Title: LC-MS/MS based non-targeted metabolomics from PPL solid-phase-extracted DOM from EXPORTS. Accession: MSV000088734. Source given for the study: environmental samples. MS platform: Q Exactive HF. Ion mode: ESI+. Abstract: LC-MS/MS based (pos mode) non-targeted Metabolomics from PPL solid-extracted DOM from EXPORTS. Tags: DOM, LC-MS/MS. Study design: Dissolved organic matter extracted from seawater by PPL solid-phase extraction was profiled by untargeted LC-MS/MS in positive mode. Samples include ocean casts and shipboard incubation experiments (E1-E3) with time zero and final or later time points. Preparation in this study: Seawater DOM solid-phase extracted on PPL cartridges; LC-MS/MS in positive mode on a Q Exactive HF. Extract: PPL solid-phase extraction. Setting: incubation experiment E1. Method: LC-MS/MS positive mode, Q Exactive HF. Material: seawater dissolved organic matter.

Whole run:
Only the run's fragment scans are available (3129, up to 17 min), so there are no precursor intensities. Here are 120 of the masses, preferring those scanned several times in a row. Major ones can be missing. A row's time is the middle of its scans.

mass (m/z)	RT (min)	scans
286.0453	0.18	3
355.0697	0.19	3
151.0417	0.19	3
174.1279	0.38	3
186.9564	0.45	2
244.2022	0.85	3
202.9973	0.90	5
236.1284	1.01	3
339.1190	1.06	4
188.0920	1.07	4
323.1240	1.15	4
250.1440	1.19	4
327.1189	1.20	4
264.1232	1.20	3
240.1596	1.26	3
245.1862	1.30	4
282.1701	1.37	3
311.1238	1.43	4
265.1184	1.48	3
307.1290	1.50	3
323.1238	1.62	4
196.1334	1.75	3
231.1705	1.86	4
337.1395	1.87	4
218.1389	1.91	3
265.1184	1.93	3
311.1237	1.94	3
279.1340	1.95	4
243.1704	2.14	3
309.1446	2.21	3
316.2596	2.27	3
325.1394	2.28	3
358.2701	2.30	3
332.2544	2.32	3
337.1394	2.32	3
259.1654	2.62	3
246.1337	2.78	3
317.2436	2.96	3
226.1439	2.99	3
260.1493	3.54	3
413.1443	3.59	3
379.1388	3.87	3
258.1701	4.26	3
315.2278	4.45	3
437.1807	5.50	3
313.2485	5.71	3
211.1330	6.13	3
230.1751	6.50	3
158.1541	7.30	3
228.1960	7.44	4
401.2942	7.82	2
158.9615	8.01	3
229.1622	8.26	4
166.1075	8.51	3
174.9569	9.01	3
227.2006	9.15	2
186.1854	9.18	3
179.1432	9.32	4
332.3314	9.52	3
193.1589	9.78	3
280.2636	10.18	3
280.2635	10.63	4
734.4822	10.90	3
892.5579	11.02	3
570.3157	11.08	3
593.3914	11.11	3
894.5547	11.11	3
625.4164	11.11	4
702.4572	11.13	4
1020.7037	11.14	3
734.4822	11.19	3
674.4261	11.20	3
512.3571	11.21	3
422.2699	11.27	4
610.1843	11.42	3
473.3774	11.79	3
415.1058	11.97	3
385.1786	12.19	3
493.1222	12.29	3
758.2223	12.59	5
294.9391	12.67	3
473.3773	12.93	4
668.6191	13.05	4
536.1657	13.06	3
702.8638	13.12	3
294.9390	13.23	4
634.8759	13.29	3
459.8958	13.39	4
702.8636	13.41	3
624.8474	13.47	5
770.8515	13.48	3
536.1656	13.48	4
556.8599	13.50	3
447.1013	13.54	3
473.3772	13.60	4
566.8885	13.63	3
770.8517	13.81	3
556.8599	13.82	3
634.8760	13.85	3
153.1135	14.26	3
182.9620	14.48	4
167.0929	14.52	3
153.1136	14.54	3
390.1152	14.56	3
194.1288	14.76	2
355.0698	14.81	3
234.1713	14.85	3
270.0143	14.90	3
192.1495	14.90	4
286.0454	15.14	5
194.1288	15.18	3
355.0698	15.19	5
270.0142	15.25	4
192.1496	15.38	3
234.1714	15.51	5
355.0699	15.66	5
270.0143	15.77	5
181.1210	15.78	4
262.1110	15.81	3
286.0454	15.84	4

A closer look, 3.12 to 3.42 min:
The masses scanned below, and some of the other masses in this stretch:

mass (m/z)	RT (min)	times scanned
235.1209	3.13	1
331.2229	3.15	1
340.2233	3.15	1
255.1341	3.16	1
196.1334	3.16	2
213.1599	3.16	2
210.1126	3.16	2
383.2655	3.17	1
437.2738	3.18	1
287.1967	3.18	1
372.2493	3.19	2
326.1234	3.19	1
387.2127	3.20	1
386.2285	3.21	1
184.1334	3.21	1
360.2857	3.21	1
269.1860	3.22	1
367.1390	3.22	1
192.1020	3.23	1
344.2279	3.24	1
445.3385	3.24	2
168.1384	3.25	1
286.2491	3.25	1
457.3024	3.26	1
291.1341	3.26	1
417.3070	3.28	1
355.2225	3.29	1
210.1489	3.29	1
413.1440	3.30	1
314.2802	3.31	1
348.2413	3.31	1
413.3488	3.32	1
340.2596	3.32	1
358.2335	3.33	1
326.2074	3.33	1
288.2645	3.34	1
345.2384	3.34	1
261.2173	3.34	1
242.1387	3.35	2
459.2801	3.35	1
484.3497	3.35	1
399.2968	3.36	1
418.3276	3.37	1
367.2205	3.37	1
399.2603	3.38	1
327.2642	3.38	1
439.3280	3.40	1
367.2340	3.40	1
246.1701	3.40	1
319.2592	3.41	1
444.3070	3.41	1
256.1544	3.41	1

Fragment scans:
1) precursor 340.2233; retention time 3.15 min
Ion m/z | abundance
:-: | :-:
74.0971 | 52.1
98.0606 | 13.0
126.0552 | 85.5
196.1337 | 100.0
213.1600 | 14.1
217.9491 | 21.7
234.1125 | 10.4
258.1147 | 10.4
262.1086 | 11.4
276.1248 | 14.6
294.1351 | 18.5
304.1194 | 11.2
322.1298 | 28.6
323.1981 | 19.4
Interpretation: Likely formula C17H29N3O4 ([M+H]+, ion C17H30N3O4+).
Peak formulas, by exact mass: m/z 74.0971 C4H12N+; m/z 98.0606 C5H8NO+; m/z 126.0552 C6H8NO2+; m/z 196.1337 C11H18NO2+; m/z 213.1600 C11H21N2O2+; m/z 323.1981 C17H27N2O4+ (NH3 lost)

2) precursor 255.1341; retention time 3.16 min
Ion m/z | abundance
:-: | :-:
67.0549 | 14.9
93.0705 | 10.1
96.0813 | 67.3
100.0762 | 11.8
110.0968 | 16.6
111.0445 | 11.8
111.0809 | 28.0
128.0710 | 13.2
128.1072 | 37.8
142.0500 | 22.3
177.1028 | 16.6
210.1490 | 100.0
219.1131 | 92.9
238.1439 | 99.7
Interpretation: Likely formula C12H18N2O4 ([M+H]+, ion C12H19N2O4+).
Peak formulas, by exact mass: m/z 67.0549 C5H7+; m/z 93.0705 C7H9+; m/z 96.0813 C6H10N+; m/z 100.0762 C5H10NO+; m/z 110.0968 C7H12N+; m/z 111.0445 C6H7O2+; m/z 111.0809 C7H11O+; m/z 128.0710 C6H10NO2+; m/z 128.1072 C7H14NO+; m/z 142.0500 C6H8NO3+; m/z 177.1028 C10H13N2O+ (C2H6O3 lost); m/z 219.1131 C12H15N2O2+ (2 H2O lost)

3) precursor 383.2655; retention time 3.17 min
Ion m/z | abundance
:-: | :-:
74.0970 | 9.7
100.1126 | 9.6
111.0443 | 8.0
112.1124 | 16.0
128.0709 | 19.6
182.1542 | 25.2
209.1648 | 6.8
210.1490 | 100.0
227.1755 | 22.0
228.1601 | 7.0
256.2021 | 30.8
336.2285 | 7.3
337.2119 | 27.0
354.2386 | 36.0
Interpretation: Likely formula C19H34N4O4 ([M+H]+, ion C19H35N4O4+).
Peak formulas, by exact mass: m/z 74.0970 C4H12N+; m/z 100.1126 C6H14N+; m/z 111.0443 C6H7O2+; m/z 112.1124 C7H14N+; m/z 128.0709 C6H10NO2+; m/z 182.1542 C11H20NO+; m/z 209.1648 C12H21N2O+; m/z 210.1490 C12H20NO2+; m/z 227.1755 C12H23N2O2+; m/z 228.1601 C12H22NO3+; m/z 256.2021 C13H26N3O2+; m/z 336.2285 C18H30N3O3+ (CH5NO lost)

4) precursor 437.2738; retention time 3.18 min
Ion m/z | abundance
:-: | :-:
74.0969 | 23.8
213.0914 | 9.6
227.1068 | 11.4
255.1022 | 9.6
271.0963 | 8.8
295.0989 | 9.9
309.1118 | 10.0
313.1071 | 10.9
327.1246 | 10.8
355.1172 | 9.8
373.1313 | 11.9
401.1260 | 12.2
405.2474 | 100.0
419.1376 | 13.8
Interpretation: Low-mass fragments fit 74.0969 C4H12N+.

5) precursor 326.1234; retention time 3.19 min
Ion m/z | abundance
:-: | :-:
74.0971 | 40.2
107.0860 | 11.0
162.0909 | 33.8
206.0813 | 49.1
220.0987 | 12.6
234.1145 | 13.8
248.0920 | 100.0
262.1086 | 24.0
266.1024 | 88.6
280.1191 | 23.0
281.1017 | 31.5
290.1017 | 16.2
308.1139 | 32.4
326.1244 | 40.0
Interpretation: Likely formula C15H19NO7 ([M+H]+, ion C15H20NO7+).
Peak formulas, by exact mass: m/z 74.0971 C4H12N+; m/z 107.0860 C8H11+; m/z 162.0909 C10H12NO+; m/z 206.0813 C11H12NO3+; m/z 248.0920 C13H14NO4+ (C2H6O3 lost); m/z 262.1086 C14H16NO4+ (CH2O2 + H2O lost); m/z 266.1024 C13H16NO5+ (C2H4O2 lost); m/z 280.1191 C14H18NO5+ (CH2O2 lost); m/z 308.1139 C15H18NO6+ (H2O lost); m/z 326.1244 C15H20NO7+ (precursor)

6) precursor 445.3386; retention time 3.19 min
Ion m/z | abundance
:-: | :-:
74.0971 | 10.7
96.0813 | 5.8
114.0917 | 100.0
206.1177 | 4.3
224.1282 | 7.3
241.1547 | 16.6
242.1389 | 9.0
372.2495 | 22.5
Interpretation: Formula candidates: C22H45N4O5+, score 0.57. If right, neutral C22H44N4O5, [M+H]+. If C22H45N4O5+: assigned ions: 372.2495 C18H34N3O5+, 242.1389 C12H20NO4+, 241.1547 C12H21N2O3+, 224.1282 C12H18NO3+, 206.1177 C12H16NO2+, 114.0917 C6H12NO+, 96.0813 C6H10N+, 74.0971 C4H12N+.

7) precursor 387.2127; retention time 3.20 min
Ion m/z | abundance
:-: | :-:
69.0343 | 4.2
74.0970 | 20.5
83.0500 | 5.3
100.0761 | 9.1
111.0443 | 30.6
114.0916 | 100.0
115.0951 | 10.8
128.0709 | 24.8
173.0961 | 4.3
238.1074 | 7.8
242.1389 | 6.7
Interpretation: Ion formula probably C18H31N2O7+.
Peak formulas, by exact mass: m/z 69.0343 C4H5O+; m/z 74.0970 C4H12N+; m/z 83.0500 C5H7O+; m/z 100.0761 C5H10NO+; m/z 111.0443 C6H7O2+; m/z 114.0916 C6H12NO+; m/z 128.0709 C6H10NO2+; m/z 173.0961 C12H13O+; m/z 238.1074 C12H16NO4+; m/z 242.1389 C12H20NO4+

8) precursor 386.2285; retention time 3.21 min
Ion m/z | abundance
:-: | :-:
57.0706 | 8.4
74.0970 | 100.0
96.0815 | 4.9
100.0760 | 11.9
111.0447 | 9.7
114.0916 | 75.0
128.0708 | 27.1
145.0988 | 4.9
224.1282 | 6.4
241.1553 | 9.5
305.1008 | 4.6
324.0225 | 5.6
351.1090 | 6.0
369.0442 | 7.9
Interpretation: Likely formula C18H31N3O6 ([M+H]+, ion C18H32N3O6+). A better scan would help confirm this.
Peak formulas, by exact mass: m/z 57.0706 C4H9+; m/z 74.0970 C4H12N+; m/z 96.0815 C6H10N+; m/z 100.0760 C5H10NO+; m/z 111.0447 C6H7O2+; m/z 114.0916 C6H12NO+; m/z 128.0708 C6H10NO2+; m/z 224.1282 C12H18NO3+; m/z 241.1553 C12H21N2O3+

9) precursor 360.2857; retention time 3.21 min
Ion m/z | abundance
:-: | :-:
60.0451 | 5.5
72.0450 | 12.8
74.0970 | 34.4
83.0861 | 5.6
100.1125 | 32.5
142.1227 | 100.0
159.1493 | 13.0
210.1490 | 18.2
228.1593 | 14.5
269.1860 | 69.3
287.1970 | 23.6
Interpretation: Likely formula C18H34N2O4 ([M+NH4]+, ion C18H38N3O4+). A better scan would help confirm this.
Peak formulas, by exact mass: m/z 60.0451 C2H6NO+; m/z 72.0450 C3H6NO+; m/z 74.0970 C4H12N+; m/z 83.0861 C6H11+; m/z 100.1125 C6H14N+; m/z 142.1227 C8H16NO+; m/z 159.1493 C8H19N2O+; m/z 228.1593 C12H22NO3+; m/z 287.1970 C14H27N2O4+ (C4H11N lost)

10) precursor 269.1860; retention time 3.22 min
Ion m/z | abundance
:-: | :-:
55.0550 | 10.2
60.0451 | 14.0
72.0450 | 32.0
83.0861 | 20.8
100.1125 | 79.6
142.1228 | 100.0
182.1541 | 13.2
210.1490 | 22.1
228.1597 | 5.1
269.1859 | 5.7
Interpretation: Ion formula probably C14H25N2O3+.
Peak formulas, by exact mass: m/z 55.0550 C4H7+; m/z 60.0451 C2H6NO+; m/z 72.0450 C3H6NO+; m/z 83.0861 C6H11+; m/z 100.1125 C6H14N+; m/z 142.1228 C8H16NO+; m/z 182.1541 C11H20NO+ (C3H5NO2 lost); m/z 210.1490 C12H20NO2+ (C2H5NO lost); m/z 228.1597 C12H22NO3+ (C2H3N lost); m/z 269.1859 C14H25N2O3+ (precursor)

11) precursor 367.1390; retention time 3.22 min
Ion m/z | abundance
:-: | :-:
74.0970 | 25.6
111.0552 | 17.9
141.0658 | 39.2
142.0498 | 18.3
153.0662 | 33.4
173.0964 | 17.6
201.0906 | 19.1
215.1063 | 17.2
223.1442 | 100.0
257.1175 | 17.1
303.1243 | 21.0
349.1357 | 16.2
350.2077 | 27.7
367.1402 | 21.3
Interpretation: Likely formula C18H22O8 ([M+H]+, ion C18H23O8+).

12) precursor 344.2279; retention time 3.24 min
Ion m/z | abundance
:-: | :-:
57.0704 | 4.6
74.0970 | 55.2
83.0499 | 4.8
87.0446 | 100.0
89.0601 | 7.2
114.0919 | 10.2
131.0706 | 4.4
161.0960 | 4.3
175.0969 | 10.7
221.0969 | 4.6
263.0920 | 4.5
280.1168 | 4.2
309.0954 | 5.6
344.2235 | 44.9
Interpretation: Ion formula probably C14H34NO8+.
Peak formulas, by exact mass: m/z 57.0704 C4H9+; m/z 83.0499 C5H7O+; m/z 87.0446 C4H7O2+; m/z 89.0601 C4H9O2+; m/z 131.0706 C6H11O3+; m/z 161.0960 C11H13O+; m/z 175.0969 C8H15O4+

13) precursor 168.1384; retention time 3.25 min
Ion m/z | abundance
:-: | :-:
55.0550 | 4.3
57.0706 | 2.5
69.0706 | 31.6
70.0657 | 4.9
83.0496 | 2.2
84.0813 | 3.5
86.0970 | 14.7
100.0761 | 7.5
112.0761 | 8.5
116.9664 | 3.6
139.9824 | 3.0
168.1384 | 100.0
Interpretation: The ion is C10H18NO+.
Peak formulas, by exact mass: m/z 55.0550 C4H7+; m/z 57.0706 C4H9+; m/z 69.0706 C5H9+ (C5H9NO lost); m/z 70.0657 C4H8N+ (C6H10O lost); m/z 83.0496 C5H7O+ (C5H11N lost); m/z 84.0813 C5H10N+ (C5H8O lost); m/z 86.0970 C5H12N+ (C5H6O lost); m/z 100.0761 C5H10NO+ (C5H8 lost); m/z 112.0761 C6H10NO+ (C4H8 lost); m/z 168.1384 C10H18NO+ (precursor)

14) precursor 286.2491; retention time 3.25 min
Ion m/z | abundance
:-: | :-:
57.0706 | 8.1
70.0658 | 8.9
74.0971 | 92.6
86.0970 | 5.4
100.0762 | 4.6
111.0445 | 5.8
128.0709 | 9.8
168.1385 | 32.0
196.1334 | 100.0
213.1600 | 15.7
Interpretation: Low-mass fragments fit 168.1385 C10H18NO+, 128.0709 C6H10NO2+, 86.0970 C5H12N+, 74.0971 C4H12N+, 70.0658 C4H8N+. Formula candidates: C15H32N3O2+, score 0.38.

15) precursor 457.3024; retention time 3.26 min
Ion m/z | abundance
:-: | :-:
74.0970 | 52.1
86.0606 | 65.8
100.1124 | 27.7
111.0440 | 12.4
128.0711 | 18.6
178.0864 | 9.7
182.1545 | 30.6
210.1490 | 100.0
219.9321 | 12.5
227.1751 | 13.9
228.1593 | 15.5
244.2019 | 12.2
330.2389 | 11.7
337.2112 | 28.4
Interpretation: Likely formula C22H40N4O6 ([M+H]+, ion C22H41N4O6+). Likely class: Carboxylic acids and derivatives. A better scan would help confirm this.
Ranked candidates for C22H40N4O6 [M+H]+: 0.15 NC(=O)CCCCC(=O)NCCCCCCNC(=O)CCCCC(=O)NCCCC(=O)O (in silico); 0.85 something else
Peak formulas, by exact mass: m/z 74.0970 C4H12N+; m/z 86.0606 C4H8NO+; m/z 100.1124 C6H14N+; m/z 111.0440 C6H7O2+; m/z 128.0711 C6H10NO2+; m/z 178.0864 C10H12NO2+; m/z 182.1545 C11H20NO+; m/z 210.1490 C12H20NO2+; m/z 228.1593 C12H22NO3+; m/z 244.2019 C12H26N3O2+; m/z 330.2389 C16H32N3O4+

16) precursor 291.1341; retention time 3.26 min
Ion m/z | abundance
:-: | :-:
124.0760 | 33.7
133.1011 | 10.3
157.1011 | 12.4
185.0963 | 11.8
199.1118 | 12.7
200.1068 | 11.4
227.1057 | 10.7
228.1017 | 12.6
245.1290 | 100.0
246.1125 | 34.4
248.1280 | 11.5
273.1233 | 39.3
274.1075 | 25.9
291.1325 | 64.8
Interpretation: Neutral losses: NH3 to 274.1075, H2O to 273.1233, CH3NO to 246.1125, CH2O2 to 245.1290. Low-mass fragments fit 124.0760 C7H10NO+.

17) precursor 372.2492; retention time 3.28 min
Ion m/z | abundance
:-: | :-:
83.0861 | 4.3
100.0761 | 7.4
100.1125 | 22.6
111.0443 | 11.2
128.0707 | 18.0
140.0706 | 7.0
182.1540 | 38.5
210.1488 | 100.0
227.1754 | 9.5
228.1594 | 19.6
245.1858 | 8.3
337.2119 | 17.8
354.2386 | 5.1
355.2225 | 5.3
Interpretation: Likely formula C18H33N3O5 ([M+H]+, ion C18H34N3O5+).
Peak formulas, by exact mass: m/z 83.0861 C6H11+; m/z 100.0761 C5H10NO+; m/z 100.1125 C6H14N+; m/z 111.0443 C6H7O2+; m/z 128.0707 C6H10NO2+; m/z 140.0706 C7H10NO2+; m/z 182.1540 C11H20NO+; m/z 210.1488 C12H20NO2+; m/z 227.1754 C12H23N2O2+; m/z 228.1594 C12H22NO3+

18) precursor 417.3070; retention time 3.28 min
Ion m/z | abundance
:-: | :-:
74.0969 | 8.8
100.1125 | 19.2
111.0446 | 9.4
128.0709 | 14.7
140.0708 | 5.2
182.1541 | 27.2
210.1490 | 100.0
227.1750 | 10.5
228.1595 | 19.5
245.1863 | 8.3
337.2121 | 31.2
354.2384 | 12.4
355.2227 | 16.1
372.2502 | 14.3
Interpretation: Ion formula probably C20H41N4O5+. Another ion of the same compound would help confirm this.
Peak formulas, by exact mass: m/z 74.0969 C4H12N+; m/z 100.1125 C6H14N+; m/z 111.0446 C6H7O2+; m/z 128.0709 C6H10NO2+; m/z 140.0708 C7H10NO2+; m/z 182.1541 C11H20NO+; m/z 210.1490 C12H20NO2+; m/z 228.1595 C12H22NO3+; m/z 245.1863 C12H25N2O3+; m/z 372.2502 C18H34N3O5+ (C2H7N lost)

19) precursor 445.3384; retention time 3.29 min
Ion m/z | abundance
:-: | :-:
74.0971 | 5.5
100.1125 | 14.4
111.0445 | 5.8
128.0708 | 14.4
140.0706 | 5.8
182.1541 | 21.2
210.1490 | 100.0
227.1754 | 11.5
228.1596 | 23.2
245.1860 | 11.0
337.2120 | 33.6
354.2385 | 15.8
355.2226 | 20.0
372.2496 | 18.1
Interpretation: Low-mass fragments fit 128.0708 C6H10NO2+, 111.0445 C6H7O2+, 100.1125 C6H14N+, 74.0971 C4H12N+.

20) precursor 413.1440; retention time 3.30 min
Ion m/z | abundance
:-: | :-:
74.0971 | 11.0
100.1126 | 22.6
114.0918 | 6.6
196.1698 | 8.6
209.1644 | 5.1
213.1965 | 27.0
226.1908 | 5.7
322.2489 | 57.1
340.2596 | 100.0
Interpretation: Ion formula probably C19H25O10+. Much of the strong signal is not assigned to this ion.

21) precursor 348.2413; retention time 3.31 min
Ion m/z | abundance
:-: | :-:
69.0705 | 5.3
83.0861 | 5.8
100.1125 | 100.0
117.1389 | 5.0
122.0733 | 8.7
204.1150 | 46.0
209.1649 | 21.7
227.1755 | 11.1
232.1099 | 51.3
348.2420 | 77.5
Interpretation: Ion formula probably C17H35ClN3O2+.
Ranked candidates for C17H34ClN3O2 [M+H]+: 0.17 NCCCCCCNC(=O)CCCCC(=O)NCCCCCCl (in silico); 0.83 something else
Peak formulas, by exact mass: m/z 69.0705 C5H9+; m/z 83.0861 C6H11+; m/z 100.1125 C6H14N+; m/z 117.1389 C6H17N2+; m/z 122.0733 C5H13ClN+; m/z 204.1150 C10H19ClNO+; m/z 227.1755 C12H23N2O2+; m/z 232.1099 C11H19ClNO2+; m/z 348.2420 C17H35ClN3O2+ (precursor)

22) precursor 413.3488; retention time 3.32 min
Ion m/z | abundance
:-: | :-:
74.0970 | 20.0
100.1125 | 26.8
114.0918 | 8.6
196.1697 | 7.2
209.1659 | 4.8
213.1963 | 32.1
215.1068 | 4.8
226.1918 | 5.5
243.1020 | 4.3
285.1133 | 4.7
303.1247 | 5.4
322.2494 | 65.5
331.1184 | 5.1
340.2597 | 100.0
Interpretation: Ion formula probably C22H45N4O3+.
Peak formulas, by exact mass: m/z 74.0970 C4H12N+; m/z 100.1125 C6H14N+; m/z 114.0918 C6H12NO+; m/z 196.1697 C12H22NO+; m/z 209.1659 C12H21N2O+; m/z 213.1963 C12H25N2O+; m/z 215.1068 C14H15O2+; m/z 226.1918 C12H24N3O+; m/z 340.2597 C18H34N3O3+ (C4H11N lost)

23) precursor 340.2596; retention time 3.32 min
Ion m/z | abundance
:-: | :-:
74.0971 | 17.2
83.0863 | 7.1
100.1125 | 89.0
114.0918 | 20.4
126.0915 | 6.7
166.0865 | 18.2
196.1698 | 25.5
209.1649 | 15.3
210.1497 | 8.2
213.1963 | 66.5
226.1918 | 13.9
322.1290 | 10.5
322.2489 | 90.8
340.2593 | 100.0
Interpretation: Likely formula C18H33N3O3 ([M+H]+, ion C18H34N3O3+).
Ranked candidates for C18H33N3O3 [M+H]+: 0.17 O=C1CCCCCNC(=O)CCCCC(=O)NCCCCCCN1 (in silico); 0.12 O=C1CCCCCNC(=O)CCCCCNC(=O)CCCCCN1; 0.71 something else
Peak formulas, by exact mass: m/z 74.0971 C4H12N+; m/z 83.0863 C6H11+; m/z 100.1125 C6H14N+; m/z 114.0918 C6H12NO+; m/z 126.0915 C7H12NO+; m/z 166.0865 C9H12NO2+; m/z 196.1698 C12H22NO+; m/z 209.1649 C12H21N2O+; m/z 210.1497 C12H20NO2+; m/z 213.1963 C12H25N2O+; m/z 226.1918 C12H24N3O+; m/z 340.2593 C18H34N3O3+ (precursor)

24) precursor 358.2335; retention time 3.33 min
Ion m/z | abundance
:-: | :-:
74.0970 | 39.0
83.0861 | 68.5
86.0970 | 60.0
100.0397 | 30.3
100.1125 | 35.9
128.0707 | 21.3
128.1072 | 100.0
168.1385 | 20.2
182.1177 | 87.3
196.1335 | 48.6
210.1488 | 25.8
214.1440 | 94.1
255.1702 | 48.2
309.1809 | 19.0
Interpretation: Likely formula C17H31N3O5 ([M+H]+, ion C17H32N3O5+). A better scan would help confirm this.
Peak formulas, by exact mass: m/z 74.0970 C4H12N+; m/z 83.0861 C6H11+; m/z 86.0970 C5H12N+; m/z 100.0397 C4H6NO2+; m/z 100.1125 C6H14N+; m/z 128.0707 C6H10NO2+; m/z 128.1072 C7H14NO+; m/z 168.1385 C10H18NO+; m/z 182.1177 C10H16NO2+; m/z 196.1335 C11H18NO2+; m/z 210.1488 C12H20NO2+; m/z 214.1440 C11H20NO3+; m/z 255.1702 C13H23N2O3+

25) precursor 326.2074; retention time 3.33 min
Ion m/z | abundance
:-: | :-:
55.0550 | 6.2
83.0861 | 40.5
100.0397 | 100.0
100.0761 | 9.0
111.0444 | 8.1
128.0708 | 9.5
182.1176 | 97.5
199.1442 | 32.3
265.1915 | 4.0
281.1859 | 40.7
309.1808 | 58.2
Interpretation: The ion is C16H28N3O4+. Likely class: Carboxylic acids and derivatives.
Peak formulas, by exact mass: m/z 55.0550 C4H7+; m/z 83.0861 C6H11+; m/z 100.0397 C4H6NO2+; m/z 100.0761 C5H10NO+; m/z 111.0444 C6H7O2+; m/z 128.0708 C6H10NO2+; m/z 182.1176 C10H16NO2+; m/z 199.1442 C10H19N2O2+; m/z 265.1915 C15H25N2O2+ (CH3NO2 lost)

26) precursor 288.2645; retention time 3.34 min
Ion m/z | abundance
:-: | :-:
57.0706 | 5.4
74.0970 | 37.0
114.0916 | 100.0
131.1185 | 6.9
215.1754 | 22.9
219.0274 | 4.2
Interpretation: Low-mass fragments fit 131.1185 C6H15N2O+, 114.0916 C6H12NO+, 74.0970 C4H12N+. Formula candidates: C15H34N3O2+, score 0.17.

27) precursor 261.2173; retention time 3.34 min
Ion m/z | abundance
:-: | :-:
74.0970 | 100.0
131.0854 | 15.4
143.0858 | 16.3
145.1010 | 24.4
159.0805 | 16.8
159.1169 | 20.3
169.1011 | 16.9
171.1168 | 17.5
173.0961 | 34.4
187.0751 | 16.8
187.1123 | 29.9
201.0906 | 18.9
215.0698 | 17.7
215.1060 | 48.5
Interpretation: Ion formula probably C13H29N2O3+. A better scan would help confirm this. Much of the strong signal is not assigned to this ion.

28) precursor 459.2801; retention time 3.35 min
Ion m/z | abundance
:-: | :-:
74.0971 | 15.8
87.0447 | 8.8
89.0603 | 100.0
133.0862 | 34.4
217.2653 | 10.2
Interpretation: Likely decaethylene glycol, OCCOCCOCCOCCOCCOCCOCCOCCOCCOCCO (C20H42O11, [M+H]+). Likely class: Organooxygen compounds.
Ranked candidates for C20H42O11 [M+H]+: 0.87 decaethylene glycol, OCCOCCOCCOCCOCCOCCOCCOCCOCCOCCO; 0.13 something else
Peak formulas, by exact mass: m/z 87.0447 C4H7O2+; m/z 89.0603 C4H9O2+; m/z 133.0862 C6H13O3+

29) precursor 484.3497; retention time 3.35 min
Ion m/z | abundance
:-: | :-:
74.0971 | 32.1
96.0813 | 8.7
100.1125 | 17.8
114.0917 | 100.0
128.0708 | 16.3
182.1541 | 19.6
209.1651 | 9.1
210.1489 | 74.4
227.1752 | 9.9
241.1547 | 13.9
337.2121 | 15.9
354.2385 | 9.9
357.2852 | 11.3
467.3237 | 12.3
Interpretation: Likely formula C24H45N5O5 ([M+H]+, ion C24H46N5O5+).
Peak formulas, by exact mass: m/z 74.0971 C4H12N+; m/z 96.0813 C6H10N+; m/z 100.1125 C6H14N+; m/z 114.0917 C6H12NO+; m/z 128.0708 C6H10NO2+; m/z 182.1541 C11H20NO+; m/z 209.1651 C12H21N2O+; m/z 210.1489 C12H20NO2+; m/z 241.1547 C12H21N2O3+; m/z 337.2121 C16H27N5O3+•; m/z 467.3237 C24H43N4O5+ (NH3 lost)

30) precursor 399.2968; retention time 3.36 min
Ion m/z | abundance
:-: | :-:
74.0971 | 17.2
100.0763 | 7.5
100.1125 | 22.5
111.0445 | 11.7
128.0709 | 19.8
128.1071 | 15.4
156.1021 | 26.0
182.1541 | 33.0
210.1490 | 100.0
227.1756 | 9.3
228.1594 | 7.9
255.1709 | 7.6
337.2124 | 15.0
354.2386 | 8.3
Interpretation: Likely formula C20H38N4O4 ([M+H]+, ion C20H39N4O4+).
Peak formulas, by exact mass: m/z 74.0971 C4H12N+; m/z 100.0763 C5H10NO+; m/z 100.1125 C6H14N+; m/z 111.0445 C6H7O2+; m/z 128.0709 C6H10NO2+; m/z 128.1071 C7H14NO+; m/z 156.1021 C8H14NO2+; m/z 182.1541 C11H20NO+; m/z 210.1490 C12H20NO2+; m/z 227.1756 C12H23N2O2+; m/z 228.1594 C12H22NO3+; m/z 255.1709 C13H23N2O3+

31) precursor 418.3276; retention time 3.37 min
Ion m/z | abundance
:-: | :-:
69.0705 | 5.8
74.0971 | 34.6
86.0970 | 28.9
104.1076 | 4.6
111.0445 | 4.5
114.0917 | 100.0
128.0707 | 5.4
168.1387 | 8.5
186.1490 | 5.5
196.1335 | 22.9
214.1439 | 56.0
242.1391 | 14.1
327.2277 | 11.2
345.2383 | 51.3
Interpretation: Low-mass fragments fit 168.1387 C10H18NO+, 128.0707 C6H10NO2+, 114.0917 C6H12NO+, 86.0970 C5H12N+, 74.0971 C4H12N+, 69.0705 C5H9+.

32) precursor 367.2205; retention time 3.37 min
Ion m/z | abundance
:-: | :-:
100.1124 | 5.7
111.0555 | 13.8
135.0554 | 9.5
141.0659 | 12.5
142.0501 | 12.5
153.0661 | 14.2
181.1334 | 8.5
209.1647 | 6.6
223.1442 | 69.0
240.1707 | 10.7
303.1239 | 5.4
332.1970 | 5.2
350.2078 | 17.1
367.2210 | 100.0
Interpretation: Likely formula C17H32N2O5 ([M+Na]+, ion C17H32N2NaO5+). Another ion of the same compound would help confirm this.
Peak formulas, by exact mass: m/z 100.1124 C6H14N+; m/z 111.0555 C5H7N2O+; m/z 135.0554 C7H7N2O+; m/z 141.0659 C6H9N2O2+; m/z 142.0501 C6H8NO3+; m/z 153.0661 C7H9N2O2+; m/z 181.1334 C10H17N2O+; m/z 209.1647 C12H21N2O+; m/z 223.1442 C12H19N2O2+; m/z 367.2210 C17H32N2NaO5+ (precursor)

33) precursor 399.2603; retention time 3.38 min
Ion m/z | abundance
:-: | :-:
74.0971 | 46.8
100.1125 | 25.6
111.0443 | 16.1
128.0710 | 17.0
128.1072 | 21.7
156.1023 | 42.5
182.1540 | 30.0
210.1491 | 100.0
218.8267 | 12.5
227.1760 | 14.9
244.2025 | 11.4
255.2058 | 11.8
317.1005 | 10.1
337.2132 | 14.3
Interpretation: Likely formula C19H34N4O5 ([M+H]+, ion C19H35N4O5+). A better scan would help confirm this.
Peak formulas, by exact mass: m/z 74.0971 C4H12N+; m/z 100.1125 C6H14N+; m/z 111.0443 C6H7O2+; m/z 128.0710 C6H10NO2+; m/z 128.1072 C7H14NO+; m/z 156.1023 C8H14NO2+; m/z 182.1540 C11H20NO+; m/z 210.1491 C12H20NO2+; m/z 227.1760 C12H23N2O2+; m/z 244.2025 C12H26N3O2+; m/z 337.2132 C18H29N2O4+ (CH6N2O lost)

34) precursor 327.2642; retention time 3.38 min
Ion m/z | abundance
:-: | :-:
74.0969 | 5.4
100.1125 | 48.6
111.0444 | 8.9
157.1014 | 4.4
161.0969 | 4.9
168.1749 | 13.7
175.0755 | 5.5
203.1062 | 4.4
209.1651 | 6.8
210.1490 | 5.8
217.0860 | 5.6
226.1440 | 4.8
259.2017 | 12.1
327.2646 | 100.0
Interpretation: Likely formula C18H34N2O3 ([M+H]+, ion C18H35N2O3+).
Peak formulas, by exact mass: m/z 74.0969 C4H12N+; m/z 100.1125 C6H14N+; m/z 111.0444 C6H7O2+; m/z 157.1014 C12H13+; m/z 161.0969 C11H13O+; m/z 168.1749 C11H22N+; m/z 175.0755 C11H11O2+; m/z 209.1651 C12H21N2O+; m/z 210.1490 C12H20NO2+; m/z 226.1440 C12H20NO3+; m/z 259.2017 C13H27N2O3+ (C5H8 lost); m/z 327.2646 C18H35N2O3+ (precursor)

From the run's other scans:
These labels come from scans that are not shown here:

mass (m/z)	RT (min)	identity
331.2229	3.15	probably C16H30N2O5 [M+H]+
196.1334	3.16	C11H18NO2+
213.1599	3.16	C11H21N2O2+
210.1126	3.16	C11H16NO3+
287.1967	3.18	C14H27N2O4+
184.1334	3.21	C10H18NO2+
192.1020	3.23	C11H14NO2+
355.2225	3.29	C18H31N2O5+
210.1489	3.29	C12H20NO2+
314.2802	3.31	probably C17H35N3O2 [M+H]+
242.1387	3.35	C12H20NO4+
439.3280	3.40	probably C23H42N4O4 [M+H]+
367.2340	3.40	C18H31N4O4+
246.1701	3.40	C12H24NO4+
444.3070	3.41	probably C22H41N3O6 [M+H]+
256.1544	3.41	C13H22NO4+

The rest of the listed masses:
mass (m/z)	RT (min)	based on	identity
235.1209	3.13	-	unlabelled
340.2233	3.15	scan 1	probably C17H29N3O4 [M+H]+
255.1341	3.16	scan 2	probably C12H18N2O4 [M+H]+
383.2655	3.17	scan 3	probably C19H34N4O4 [M+H]+
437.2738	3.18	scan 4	unlabelled
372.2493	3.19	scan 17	probably C18H33N3O5 [M+H]+
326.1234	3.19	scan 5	probably C15H19NO7 [M+H]+
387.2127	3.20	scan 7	tentatively C18H31N2O7+
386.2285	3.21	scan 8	probably C18H31N3O6 [M+H]+
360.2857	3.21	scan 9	probably C18H34N2O4 [M+NH4]+
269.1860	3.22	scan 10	tentatively C14H25N2O3+
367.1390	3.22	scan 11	probably C18H22O8 [M+H]+
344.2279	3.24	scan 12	tentatively C14H34NO8+
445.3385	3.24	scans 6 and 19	unlabelled
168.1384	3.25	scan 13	C10H18NO+
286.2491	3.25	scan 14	unlabelled
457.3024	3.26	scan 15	probably C22H40N4O6 [M+H]+
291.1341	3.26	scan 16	unlabelled
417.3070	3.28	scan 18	tentatively C20H41N4O5+
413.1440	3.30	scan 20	tentatively C19H25O10+ (the spectrum may be mixed)
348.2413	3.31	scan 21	tentatively C17H35ClN3O2+
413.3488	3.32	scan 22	tentatively C22H45N4O3+
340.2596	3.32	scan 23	probably C18H33N3O3 [M+H]+
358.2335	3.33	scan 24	probably C17H31N3O5 [M+H]+
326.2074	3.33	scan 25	C16H28N3O4+
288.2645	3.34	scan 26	unlabelled
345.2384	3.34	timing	probably [M+H]+ of the molecule that gives 367.2205 (C17H32N2O5)
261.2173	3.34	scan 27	tentatively C13H29N2O3+ (the spectrum may be mixed)
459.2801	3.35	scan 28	likely decaethylene glycol, C20H42O11 [M+H]+, usually a lab contaminant
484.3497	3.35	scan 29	probably C24H45N5O5 [M+H]+
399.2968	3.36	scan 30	probably C20H38N4O4 [M+H]+
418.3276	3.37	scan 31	unlabelled
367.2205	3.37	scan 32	probably C17H32N2O5 [M+Na]+
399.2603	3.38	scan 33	probably C19H34N4O5 [M+H]+
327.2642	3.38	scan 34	probably C18H34N2O3 [M+H]+
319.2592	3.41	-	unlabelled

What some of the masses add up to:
- At 3.37 min, 2 masses probably come from one molecule, C17H32N2O5: 367.2205 [M+Na]+ and 345.2384 [M+H]+.